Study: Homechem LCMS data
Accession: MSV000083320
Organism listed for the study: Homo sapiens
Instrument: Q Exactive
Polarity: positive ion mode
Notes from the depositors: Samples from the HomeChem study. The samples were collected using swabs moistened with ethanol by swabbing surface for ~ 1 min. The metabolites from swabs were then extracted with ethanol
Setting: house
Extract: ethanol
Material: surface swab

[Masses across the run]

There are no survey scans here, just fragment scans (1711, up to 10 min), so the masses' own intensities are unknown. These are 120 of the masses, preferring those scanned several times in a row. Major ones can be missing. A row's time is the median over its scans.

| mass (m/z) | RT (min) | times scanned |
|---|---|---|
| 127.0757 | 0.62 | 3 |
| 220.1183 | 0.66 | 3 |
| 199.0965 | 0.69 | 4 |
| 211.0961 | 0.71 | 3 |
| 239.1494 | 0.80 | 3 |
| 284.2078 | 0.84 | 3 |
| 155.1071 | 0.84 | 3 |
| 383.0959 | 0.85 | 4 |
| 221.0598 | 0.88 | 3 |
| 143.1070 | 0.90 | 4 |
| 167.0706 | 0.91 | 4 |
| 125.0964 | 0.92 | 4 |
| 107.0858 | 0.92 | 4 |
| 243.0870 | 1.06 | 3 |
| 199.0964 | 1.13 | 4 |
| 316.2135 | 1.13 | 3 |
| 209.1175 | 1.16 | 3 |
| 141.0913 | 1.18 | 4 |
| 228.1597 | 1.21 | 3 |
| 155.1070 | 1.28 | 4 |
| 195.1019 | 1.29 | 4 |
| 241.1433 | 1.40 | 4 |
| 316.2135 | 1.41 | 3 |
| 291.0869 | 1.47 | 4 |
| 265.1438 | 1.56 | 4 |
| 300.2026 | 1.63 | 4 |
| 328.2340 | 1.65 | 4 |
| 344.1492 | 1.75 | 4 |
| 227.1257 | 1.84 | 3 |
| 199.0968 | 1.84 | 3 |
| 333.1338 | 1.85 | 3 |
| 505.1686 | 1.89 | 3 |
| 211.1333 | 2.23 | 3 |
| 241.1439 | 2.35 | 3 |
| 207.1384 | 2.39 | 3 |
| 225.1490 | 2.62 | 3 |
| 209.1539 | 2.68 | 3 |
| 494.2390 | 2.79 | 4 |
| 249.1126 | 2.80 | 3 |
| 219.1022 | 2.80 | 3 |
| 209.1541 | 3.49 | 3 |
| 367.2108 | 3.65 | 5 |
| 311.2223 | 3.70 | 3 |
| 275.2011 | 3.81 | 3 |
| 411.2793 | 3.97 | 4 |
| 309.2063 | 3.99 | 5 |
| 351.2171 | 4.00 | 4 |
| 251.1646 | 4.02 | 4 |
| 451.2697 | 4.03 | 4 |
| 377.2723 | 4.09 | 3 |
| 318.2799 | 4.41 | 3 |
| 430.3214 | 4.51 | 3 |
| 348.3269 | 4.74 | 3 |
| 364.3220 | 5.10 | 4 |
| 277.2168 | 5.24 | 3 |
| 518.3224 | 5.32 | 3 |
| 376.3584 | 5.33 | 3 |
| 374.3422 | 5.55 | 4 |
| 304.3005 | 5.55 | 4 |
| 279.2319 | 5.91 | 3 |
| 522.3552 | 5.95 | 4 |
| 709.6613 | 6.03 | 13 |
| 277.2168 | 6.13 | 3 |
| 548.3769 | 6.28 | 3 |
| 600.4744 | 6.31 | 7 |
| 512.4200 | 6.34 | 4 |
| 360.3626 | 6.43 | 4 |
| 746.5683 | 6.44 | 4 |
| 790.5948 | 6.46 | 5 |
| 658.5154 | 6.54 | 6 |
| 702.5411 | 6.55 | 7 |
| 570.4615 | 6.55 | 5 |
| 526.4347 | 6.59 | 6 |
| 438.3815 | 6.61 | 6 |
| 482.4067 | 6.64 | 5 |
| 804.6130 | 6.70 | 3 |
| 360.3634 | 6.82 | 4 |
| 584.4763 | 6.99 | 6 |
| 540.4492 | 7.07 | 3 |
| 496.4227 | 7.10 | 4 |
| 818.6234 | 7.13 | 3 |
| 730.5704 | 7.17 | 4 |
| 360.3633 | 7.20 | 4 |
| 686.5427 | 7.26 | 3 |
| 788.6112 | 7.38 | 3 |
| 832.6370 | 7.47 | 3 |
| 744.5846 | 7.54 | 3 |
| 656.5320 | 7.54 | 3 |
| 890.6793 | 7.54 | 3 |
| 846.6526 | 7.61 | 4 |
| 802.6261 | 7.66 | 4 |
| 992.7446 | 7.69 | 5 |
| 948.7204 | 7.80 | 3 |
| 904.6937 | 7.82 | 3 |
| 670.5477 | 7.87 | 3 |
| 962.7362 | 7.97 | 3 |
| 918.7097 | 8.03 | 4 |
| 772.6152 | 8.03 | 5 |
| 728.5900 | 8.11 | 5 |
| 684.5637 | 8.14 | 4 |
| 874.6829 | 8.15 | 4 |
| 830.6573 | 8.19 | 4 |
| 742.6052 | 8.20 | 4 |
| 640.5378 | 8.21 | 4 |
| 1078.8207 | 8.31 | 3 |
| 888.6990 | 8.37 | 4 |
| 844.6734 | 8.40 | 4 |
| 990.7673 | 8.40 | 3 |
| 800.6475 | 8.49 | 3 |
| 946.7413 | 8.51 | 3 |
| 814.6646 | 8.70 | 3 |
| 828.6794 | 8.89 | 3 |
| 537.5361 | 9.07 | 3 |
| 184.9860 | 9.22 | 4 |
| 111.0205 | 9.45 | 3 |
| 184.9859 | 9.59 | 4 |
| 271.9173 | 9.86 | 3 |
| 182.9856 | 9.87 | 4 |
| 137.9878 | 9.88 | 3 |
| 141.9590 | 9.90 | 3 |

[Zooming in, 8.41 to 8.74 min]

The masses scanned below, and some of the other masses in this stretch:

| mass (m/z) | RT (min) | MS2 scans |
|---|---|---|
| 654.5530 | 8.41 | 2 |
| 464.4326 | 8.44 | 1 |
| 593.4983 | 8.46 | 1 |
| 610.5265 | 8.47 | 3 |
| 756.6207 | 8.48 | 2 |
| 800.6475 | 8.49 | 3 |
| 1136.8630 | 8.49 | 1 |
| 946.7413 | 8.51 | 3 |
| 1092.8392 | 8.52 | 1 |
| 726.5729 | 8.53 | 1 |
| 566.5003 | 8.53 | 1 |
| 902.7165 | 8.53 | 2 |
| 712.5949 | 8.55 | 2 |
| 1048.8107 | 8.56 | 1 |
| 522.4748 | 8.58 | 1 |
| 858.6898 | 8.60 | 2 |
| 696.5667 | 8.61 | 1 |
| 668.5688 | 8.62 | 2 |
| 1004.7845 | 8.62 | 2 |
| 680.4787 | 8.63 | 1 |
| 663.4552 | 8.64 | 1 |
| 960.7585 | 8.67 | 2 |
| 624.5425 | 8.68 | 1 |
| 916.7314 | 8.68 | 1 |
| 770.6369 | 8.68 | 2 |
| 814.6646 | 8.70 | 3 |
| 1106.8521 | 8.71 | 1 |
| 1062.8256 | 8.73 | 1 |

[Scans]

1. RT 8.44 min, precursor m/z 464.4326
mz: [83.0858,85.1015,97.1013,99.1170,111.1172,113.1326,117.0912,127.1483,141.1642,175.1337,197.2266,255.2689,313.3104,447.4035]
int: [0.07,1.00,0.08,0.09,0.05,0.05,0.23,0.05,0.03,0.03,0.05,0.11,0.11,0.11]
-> Ion C26H58NO5+, likely [M+NH4]+ of C26H54O5; structure open. Class: Organooxygen compounds.
Fragment ions: 83.0858: C6H11+; 85.1015: C6H13+; 97.1013: C7H13+; 99.1170: C7H15+; 111.1172: C8H15+; 113.1326: C8H17+; 117.0912: C6H13O2+; 127.1483: C9H19+; 197.2266: C14H29+; 255.2689: C17H35O+
Structure candidates for C26H54O5 [M+NH4]+, most likely first: 0.19 CCCCCCCCCCCCCCOCC(C)OCC(C)OCC(C)OCC(C)O (in silico); 0.81 none of these

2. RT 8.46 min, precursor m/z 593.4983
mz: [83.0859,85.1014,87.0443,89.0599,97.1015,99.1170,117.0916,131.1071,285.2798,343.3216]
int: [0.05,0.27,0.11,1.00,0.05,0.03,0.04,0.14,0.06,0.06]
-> Ion C33H69O8+, likely [M+H]+ of C33H68O8; structure open. Class: Organooxygen compounds.
Fragment ions: 83.0859: C6H11+; 85.1014: C6H13+; 87.0443: C4H7O2+; 97.1015: C7H13+; 131.1071: C7H15O2+; 285.2798: C18H37O2+; 343.3216: C21H43O3+
Structure candidates for C33H68O8 [M+H]+, most likely first: 0.10 CCCCCCCCCCCCCCCOCC(C)OCC(C)OCC(C)OCC(C)OCCOCCOCCO; 0.09 CCCCCCCCCCCCCCOCC(C)OCC(C)OCC(C)OCC(C)OCC(C)OCCOCCO; 0.81 none of these

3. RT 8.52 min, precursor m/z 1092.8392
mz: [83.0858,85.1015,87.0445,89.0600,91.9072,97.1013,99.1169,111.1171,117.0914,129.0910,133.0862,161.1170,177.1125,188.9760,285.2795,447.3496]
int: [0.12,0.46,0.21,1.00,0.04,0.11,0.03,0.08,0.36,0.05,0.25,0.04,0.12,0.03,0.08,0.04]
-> Fragments with one fitting formula: 133.0862 C6H13O3+, 117.0914 C6H13O2+, 111.1171 C8H15+, 97.1013 C7H13+, 89.0600 C4H9O2+, 87.0445 C4H7O2+, 85.1015 C6H13+, 83.0858 C6H11+. Possible markers: 133.0862 (polyethylene glycol unit), 89.0600 (polyethylene glycol unit).

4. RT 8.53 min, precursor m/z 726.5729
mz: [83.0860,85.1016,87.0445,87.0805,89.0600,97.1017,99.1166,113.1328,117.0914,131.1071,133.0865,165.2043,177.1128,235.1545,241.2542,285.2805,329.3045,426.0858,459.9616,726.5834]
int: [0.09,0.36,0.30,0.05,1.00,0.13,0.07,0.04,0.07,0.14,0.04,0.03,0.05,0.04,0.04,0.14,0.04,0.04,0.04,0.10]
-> Ion C38H80NO11+, likely [M+NH4]+ of C38H76O11; structure open.
Fragment ions: 83.0860: C6H11+; 85.1016: C6H13+; 87.0445: C4H7O2+; 87.0805: C5H11O+; 97.1017: C7H13+; 99.1166: C7H15+; 113.1328: C8H17+; 117.0914: C6H13O2+; 131.1071: C7H15O2+; 235.1545: C11H23O5+; 329.3045: C20H41O3+

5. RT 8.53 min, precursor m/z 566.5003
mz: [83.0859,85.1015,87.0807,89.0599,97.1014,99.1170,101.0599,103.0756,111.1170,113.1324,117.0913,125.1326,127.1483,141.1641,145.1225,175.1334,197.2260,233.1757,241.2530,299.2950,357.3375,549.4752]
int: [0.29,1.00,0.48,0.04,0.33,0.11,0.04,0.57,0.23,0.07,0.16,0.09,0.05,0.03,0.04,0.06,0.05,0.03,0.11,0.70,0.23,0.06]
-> Tentatively CCCCCCCCCCCCCCCOCC(C)OCC(C)OCC(C)OCC(C)OCCOCCO or a related isomer (C31H64O7, [M+NH4]+). Class: Organooxygen compounds.
Fragment ions: 83.0859: C6H11+; 85.1015: C6H13+; 87.0807: C5H11O+; 97.1014: C7H13+; 99.1170: C7H15+; 103.0756: C5H11O2+; 111.1170: C8H15+; 113.1324: C8H17+; 117.0913: C6H13O2+; 125.1326: C9H17+; 127.1483: C9H19+; 175.1334: C9H19O3+; 197.2260: C14H29+; 241.2530: C16H33O+; 299.2950: C19H39O2+; 549.4752: C31H65O7+ (NH3 lost)

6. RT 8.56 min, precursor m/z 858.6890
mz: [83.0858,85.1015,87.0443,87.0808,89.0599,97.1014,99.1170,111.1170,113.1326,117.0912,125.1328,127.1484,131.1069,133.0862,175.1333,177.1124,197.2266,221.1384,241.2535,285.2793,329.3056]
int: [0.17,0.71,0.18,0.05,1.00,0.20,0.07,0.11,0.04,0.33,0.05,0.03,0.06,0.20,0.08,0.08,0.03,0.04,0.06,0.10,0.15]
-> Ion C45H96NO13+, likely [M+NH4]+ of C45H92O13; structure open. Class: Organooxygen compounds.
Fragment ions: 83.0858: C6H11+; 85.1015: C6H13+; 87.0443: C4H7O2+; 87.0808: C5H11O+; 97.1014: C7H13+; 99.1170: C7H15+; 111.1170: C8H15+; 113.1326: C8H17+; 117.0912: C6H13O2+; 125.1328: C9H17+; 131.1069: C7H15O2+; 175.1333: C9H19O3+; 241.2535: C16H33O+; 285.2793: C18H37O2+; 329.3056: C20H41O3+

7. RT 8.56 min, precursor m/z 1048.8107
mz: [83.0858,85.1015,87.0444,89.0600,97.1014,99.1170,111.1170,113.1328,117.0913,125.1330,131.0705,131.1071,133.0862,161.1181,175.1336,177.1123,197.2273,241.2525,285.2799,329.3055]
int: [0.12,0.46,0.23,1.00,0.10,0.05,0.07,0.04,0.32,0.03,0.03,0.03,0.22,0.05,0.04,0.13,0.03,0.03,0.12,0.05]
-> Fragments with one fitting formula: 161.1181 C8H17O3+, 133.0862 C6H13O3+, 117.0913 C6H13O2+, 111.1170 C8H15+, 97.1014 C7H13+, 89.0600 C4H9O2+, 87.0444 C4H7O2+, 85.1015 C6H13+, 83.0858 C6H11+. Possible markers: 133.0862 (polyethylene glycol unit), 89.0600 (polyethylene glycol unit).

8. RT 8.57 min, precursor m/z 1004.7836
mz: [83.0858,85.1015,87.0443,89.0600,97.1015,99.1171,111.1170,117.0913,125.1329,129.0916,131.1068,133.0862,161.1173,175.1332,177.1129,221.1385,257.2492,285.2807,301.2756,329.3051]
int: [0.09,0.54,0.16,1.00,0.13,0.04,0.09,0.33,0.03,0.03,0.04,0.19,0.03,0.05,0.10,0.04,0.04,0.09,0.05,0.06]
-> Fragments with one fitting formula: 133.0862 C6H13O3+, 117.0913 C6H13O2+, 111.1170 C8H15+, 97.1015 C7H13+, 89.0600 C4H9O2+, 87.0443 C4H7O2+, 85.1015 C6H13+, 83.0858 C6H11+. Possible markers: 133.0862 (polyethylene glycol unit), 89.0600 (polyethylene glycol unit).

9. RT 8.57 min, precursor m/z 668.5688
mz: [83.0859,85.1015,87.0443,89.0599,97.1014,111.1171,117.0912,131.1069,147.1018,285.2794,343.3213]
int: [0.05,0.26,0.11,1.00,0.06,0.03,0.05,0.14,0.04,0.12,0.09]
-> Ion formula probably C36H78NO9+.
Fragment ions: 83.0859: C6H11+; 85.1015: C6H13+; 87.0443: C4H7O2+; 97.1014: C7H13+; 117.0912: C6H13O2+; 131.1069: C7H15O2+; 285.2794: C18H37O2+; 343.3213: C21H43O3+

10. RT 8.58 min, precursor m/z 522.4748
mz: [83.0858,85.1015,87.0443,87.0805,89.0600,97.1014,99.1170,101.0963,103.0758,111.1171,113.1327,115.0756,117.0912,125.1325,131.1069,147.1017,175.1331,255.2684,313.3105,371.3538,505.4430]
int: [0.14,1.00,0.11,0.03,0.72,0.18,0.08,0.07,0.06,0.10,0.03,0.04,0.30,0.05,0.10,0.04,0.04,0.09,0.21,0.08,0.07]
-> Ion formula probably C29H64NO6+. This scan alone may not settle the call.
Fragment ions: 83.0858: C6H11+; 85.1015: C6H13+; 87.0443: C4H7O2+; 97.1014: C7H13+; 99.1170: C7H15+; 101.0963: C6H13O+; 103.0758: C5H11O2+; 111.1171: C8H15+; 115.0756: C6H11O2+; 117.0912: C6H13O2+; 125.1325: C9H17+; 131.1069: C7H15O2+; 147.1017: C7H15O3+; 255.2684: C17H35O+
Structure candidates for C29H60O6 [M+NH4]+, most likely first: 0.11 CCCCCCCCCCCCCCOCC(C)OCC(C)OCC(C)OCC(C)OCC(C)O (in silico); 0.89 none of these

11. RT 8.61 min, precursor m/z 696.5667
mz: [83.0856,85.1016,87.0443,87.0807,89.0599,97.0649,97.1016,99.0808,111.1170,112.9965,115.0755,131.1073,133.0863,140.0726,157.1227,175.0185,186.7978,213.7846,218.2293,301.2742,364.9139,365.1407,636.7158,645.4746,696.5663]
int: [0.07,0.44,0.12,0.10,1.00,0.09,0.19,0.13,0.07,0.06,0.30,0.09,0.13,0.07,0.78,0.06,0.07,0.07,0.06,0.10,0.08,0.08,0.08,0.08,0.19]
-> Fragments with one fitting formula: 157.1227 C9H17O2+, 133.0863 C6H13O3+, 131.1073 C7H15O2+, 115.0755 C6H11O2+, 111.1170 C8H15+, 99.0808 C6H11O+, 97.1016 C7H13+, 97.0649 C6H9O+, 89.0599 C4H9O2+, 87.0807 C5H11O+, 87.0443 C4H7O2+, 85.1016 C6H13+, 83.0856 C6H11+. Possible markers: 89.0599 (polyethylene glycol unit).

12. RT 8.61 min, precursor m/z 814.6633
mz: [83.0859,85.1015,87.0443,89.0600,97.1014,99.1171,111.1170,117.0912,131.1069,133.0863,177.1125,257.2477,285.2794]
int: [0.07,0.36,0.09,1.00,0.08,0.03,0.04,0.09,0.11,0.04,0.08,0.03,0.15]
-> Tentatively CCCCCCCCCCCCCCCCCCOCCOCCOCCCCCOCCOCCOCCOCCOCCOCCOCCOCCO or a related isomer (C43H88O12, [M+NH4]+).
Fragment ions: 83.0859: C6H11+; 85.1015: C6H13+; 87.0443: C4H7O2+; 97.1014: C7H13+; 111.1170: C8H15+; 117.0912: C6H13O2+; 131.1069: C7H15O2+; 285.2794: C18H37O2+

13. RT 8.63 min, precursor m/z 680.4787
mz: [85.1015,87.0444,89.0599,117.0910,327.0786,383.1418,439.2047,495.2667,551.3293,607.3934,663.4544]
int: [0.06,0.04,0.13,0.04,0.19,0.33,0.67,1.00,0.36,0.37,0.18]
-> Likely Tris(2,4-di-tert-butylphenyl)phosphate, CC(C)(C)c1ccc(OP(=O)(Oc2ccc(C(C)(C)C)cc2C(C)(C)C)Oc2ccc(C(C)(C)C)cc2C(C)(C)C)c(C(C)(C)C)c1 (C42H63O4P, [M+NH4]+). Class: Organic phosphoric acids and derivatives.
Fragment ions: 85.1015: C6H13+; 327.0786: C18H16O4P+; 383.1418: C22H24O4P+; 439.2047: C26H32O4P+; 495.2667: C30H40O4P+; 551.3293: C34H48O4P+; 607.3934: C38H56O4P+ (C4H11N lost); 663.4544: C42H64O4P+ (NH3 lost)
Structure candidates for C42H63O4P [M+NH4]+, most likely first: 0.83 Tris(2,4-di-tert-butylphenyl)phosphate, CC(C)(C)c1ccc(OP(=O)(Oc2ccc(C(C)(C)C)cc2C(C)(C)C)Oc2ccc(C(C)(C)C)cc2C(C)(C)C)c(C(C)(C)C)c1; 0.17 none of these

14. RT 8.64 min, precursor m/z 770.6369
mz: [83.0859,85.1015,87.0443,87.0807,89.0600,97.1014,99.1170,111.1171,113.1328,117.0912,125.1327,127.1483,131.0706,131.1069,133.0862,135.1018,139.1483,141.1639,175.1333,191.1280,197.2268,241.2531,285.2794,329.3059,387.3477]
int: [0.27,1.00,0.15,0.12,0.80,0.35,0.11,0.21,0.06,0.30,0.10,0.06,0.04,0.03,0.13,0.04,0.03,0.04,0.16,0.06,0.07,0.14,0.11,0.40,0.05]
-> Ion formula probably C41H88NO11+.
Fragment ions: 83.0859: C6H11+; 85.1015: C6H13+; 87.0443: C4H7O2+; 87.0807: C5H11O+; 97.1014: C7H13+; 99.1170: C7H15+; 111.1171: C8H15+; 113.1328: C8H17+; 117.0912: C6H13O2+; 125.1327: C9H17+; 127.1483: C9H19+; 135.1018: C6H15O3+; 141.1639: C10H21+; 175.1333: C9H19O3+; 191.1280: C9H19O4+; 197.2268: C14H29+; 241.2531: C16H33O+; 285.2794: C18H37O2+; 329.3059: C20H41O3+; 387.3477: C23H47O4+

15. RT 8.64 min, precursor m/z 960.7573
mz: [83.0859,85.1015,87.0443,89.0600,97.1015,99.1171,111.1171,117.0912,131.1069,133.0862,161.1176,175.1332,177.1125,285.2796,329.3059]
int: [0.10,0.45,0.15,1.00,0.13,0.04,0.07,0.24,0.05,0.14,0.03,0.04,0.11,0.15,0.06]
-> Ion formula probably C50H106NO15+.
Fragment ions: 83.0859: C6H11+; 85.1015: C6H13+; 87.0443: C4H7O2+; 89.0600: C4H9O2+; 97.1015: C7H13+; 99.1171: C7H15+; 111.1171: C8H15+; 117.0912: C6H13O2+; 131.1069: C7H15O2+; 133.0862: C6H13O3+; 177.1125: C8H17O4+; 285.2796: C18H37O2+; 329.3059: C20H41O3+

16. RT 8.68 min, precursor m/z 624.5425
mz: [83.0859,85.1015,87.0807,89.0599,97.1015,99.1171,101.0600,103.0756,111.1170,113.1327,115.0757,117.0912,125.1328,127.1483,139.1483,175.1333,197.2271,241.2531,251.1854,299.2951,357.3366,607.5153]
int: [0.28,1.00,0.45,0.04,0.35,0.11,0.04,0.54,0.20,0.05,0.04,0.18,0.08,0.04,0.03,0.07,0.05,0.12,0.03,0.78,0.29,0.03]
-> Tentatively CCCCCCCCCCCCCCCOCC(C)OCC(C)OCC(C)OCC(C)OCC(C)OCCOCCO or a related isomer (C34H70O8, [M+NH4]+). Class: Organooxygen compounds.
Fragment ions: 83.0859: C6H11+; 85.1015: C6H13+; 87.0807: C5H11O+; 97.1015: C7H13+; 99.1171: C7H15+; 103.0756: C5H11O2+; 111.1170: C8H15+; 113.1327: C8H17+; 117.0912: C6H13O2+; 125.1328: C9H17+; 127.1483: C9H19+; 175.1333: C9H19O3+; 197.2271: C14H29+; 241.2531: C16H33O+; 299.2951: C19H39O2+

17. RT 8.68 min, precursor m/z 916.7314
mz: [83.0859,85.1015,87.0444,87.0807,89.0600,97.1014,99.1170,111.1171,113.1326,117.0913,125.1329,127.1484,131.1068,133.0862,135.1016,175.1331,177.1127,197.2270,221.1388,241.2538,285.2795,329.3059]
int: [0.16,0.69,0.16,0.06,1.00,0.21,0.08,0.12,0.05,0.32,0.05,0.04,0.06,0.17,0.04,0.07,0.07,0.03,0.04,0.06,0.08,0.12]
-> Fragments with one fitting formula: 133.0862 C6H13O3+, 131.1068 C7H15O2+, 117.0913 C6H13O2+, 113.1326 C8H17+, 111.1171 C8H15+, 99.1170 C7H15+, 97.1014 C7H13+, 89.0600 C4H9O2+, 87.0807 C5H11O+, 87.0444 C4H7O2+, 85.1015 C6H13+, 83.0859 C6H11+. Possible markers: 133.0862 (polyethylene glycol unit), 89.0600 (polyethylene glycol unit).

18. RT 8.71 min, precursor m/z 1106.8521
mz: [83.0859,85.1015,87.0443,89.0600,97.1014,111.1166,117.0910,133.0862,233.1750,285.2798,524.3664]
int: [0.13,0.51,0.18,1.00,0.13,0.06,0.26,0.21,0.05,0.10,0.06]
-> Fragments with one fitting formula: 133.0862 C6H13O3+, 117.0910 C6H13O2+, 111.1166 C8H15+, 97.1014 C7H13+, 89.0600 C4H9O2+, 87.0443 C4H7O2+, 85.1015 C6H13+, 83.0859 C6H11+. Possible markers: 133.0862 (polyethylene glycol unit), 89.0600 (polyethylene glycol unit).

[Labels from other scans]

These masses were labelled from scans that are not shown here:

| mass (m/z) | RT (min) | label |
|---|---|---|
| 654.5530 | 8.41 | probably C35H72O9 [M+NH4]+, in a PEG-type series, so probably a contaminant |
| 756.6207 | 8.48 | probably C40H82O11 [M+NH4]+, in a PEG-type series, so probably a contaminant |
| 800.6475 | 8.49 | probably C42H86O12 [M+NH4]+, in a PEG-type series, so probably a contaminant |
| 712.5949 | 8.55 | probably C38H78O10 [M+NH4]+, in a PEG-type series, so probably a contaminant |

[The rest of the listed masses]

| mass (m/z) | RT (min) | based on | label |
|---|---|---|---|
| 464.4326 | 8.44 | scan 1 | probably C26H54O5 [M+NH4]+, in a PEG-type series, so probably a contaminant |
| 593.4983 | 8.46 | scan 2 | probably C33H68O8 [M+H]+ |
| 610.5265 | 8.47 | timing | probably [M+NH4]+ of the molecule that gives 593.4983 (C33H68O8) |
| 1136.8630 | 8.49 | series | probably a PEG-type polymer or detergent, in a series with steps of C2H4O |
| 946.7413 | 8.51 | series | probably a PEG-type polymer or detergent, in a series with steps of C2H4O |
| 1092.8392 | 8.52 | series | probably a PEG-type polymer or detergent, in a series with steps of C2H4O |
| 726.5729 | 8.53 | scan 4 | probably C38H76O11 [M+NH4]+ |
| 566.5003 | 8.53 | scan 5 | tentatively CCCCCCCCCCCCCCCOCC(C)OCC(C)OCC(C)OCC(C)OCCOCCO or an isomer, C31H64O7 [M+NH4]+, usually a lab contaminant |
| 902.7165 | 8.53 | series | probably a PEG-type polymer or detergent, in a series with steps of C2H4O |
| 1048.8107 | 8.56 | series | probably a PEG-type polymer or detergent, in a series with steps of C2H4O |
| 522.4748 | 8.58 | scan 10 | tentatively C29H64NO6+, in a PEG-type series, so probably a contaminant |
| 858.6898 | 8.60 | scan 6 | probably C45H92O13 [M+NH4]+, in a PEG-type series, so probably a contaminant |
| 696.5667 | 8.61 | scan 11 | unlabelled |
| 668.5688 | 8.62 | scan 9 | tentatively C36H78NO9+, in a PEG-type series, so probably a contaminant |
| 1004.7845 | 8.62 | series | probably a PEG-type polymer or detergent, in a series with steps of C2H4O |
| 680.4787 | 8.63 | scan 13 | likely Tris(2,4-di-tert-butylphenyl)phosphate, C42H63O4P [M+NH4]+, usually a lab contaminant |
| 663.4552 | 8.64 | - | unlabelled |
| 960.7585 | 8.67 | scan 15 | tentatively C50H106NO15+, in a PEG-type series, so probably a contaminant |
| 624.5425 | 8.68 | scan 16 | tentatively CCCCCCCCCCCCCCCOCC(C)OCC(C)OCC(C)OCC(C)OCC(C)OCCOCCO or an isomer, C34H70O8 [M+NH4]+, usually a lab contaminant |
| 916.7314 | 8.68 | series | probably a PEG-type polymer or detergent, in a series with steps of C2H4O |
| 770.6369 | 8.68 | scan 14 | tentatively C41H88NO11+, in a PEG-type series, so probably a contaminant |
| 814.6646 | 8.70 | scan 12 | tentatively CCCCCCCCCCCCCCCCCCOCCOCCOCCCCCOCCOCCOCCOCCOCCOCCOCCOCCO or an isomer, C43H88O12 [M+NH4]+, usually a lab contaminant |
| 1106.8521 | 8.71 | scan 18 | unlabelled |
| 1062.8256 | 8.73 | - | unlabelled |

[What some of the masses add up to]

- At 8.46 min, 2 masses probably come from one molecule, C33H68O8: 593.4983 [M+H]+ and 610.5265 [M+NH4]+.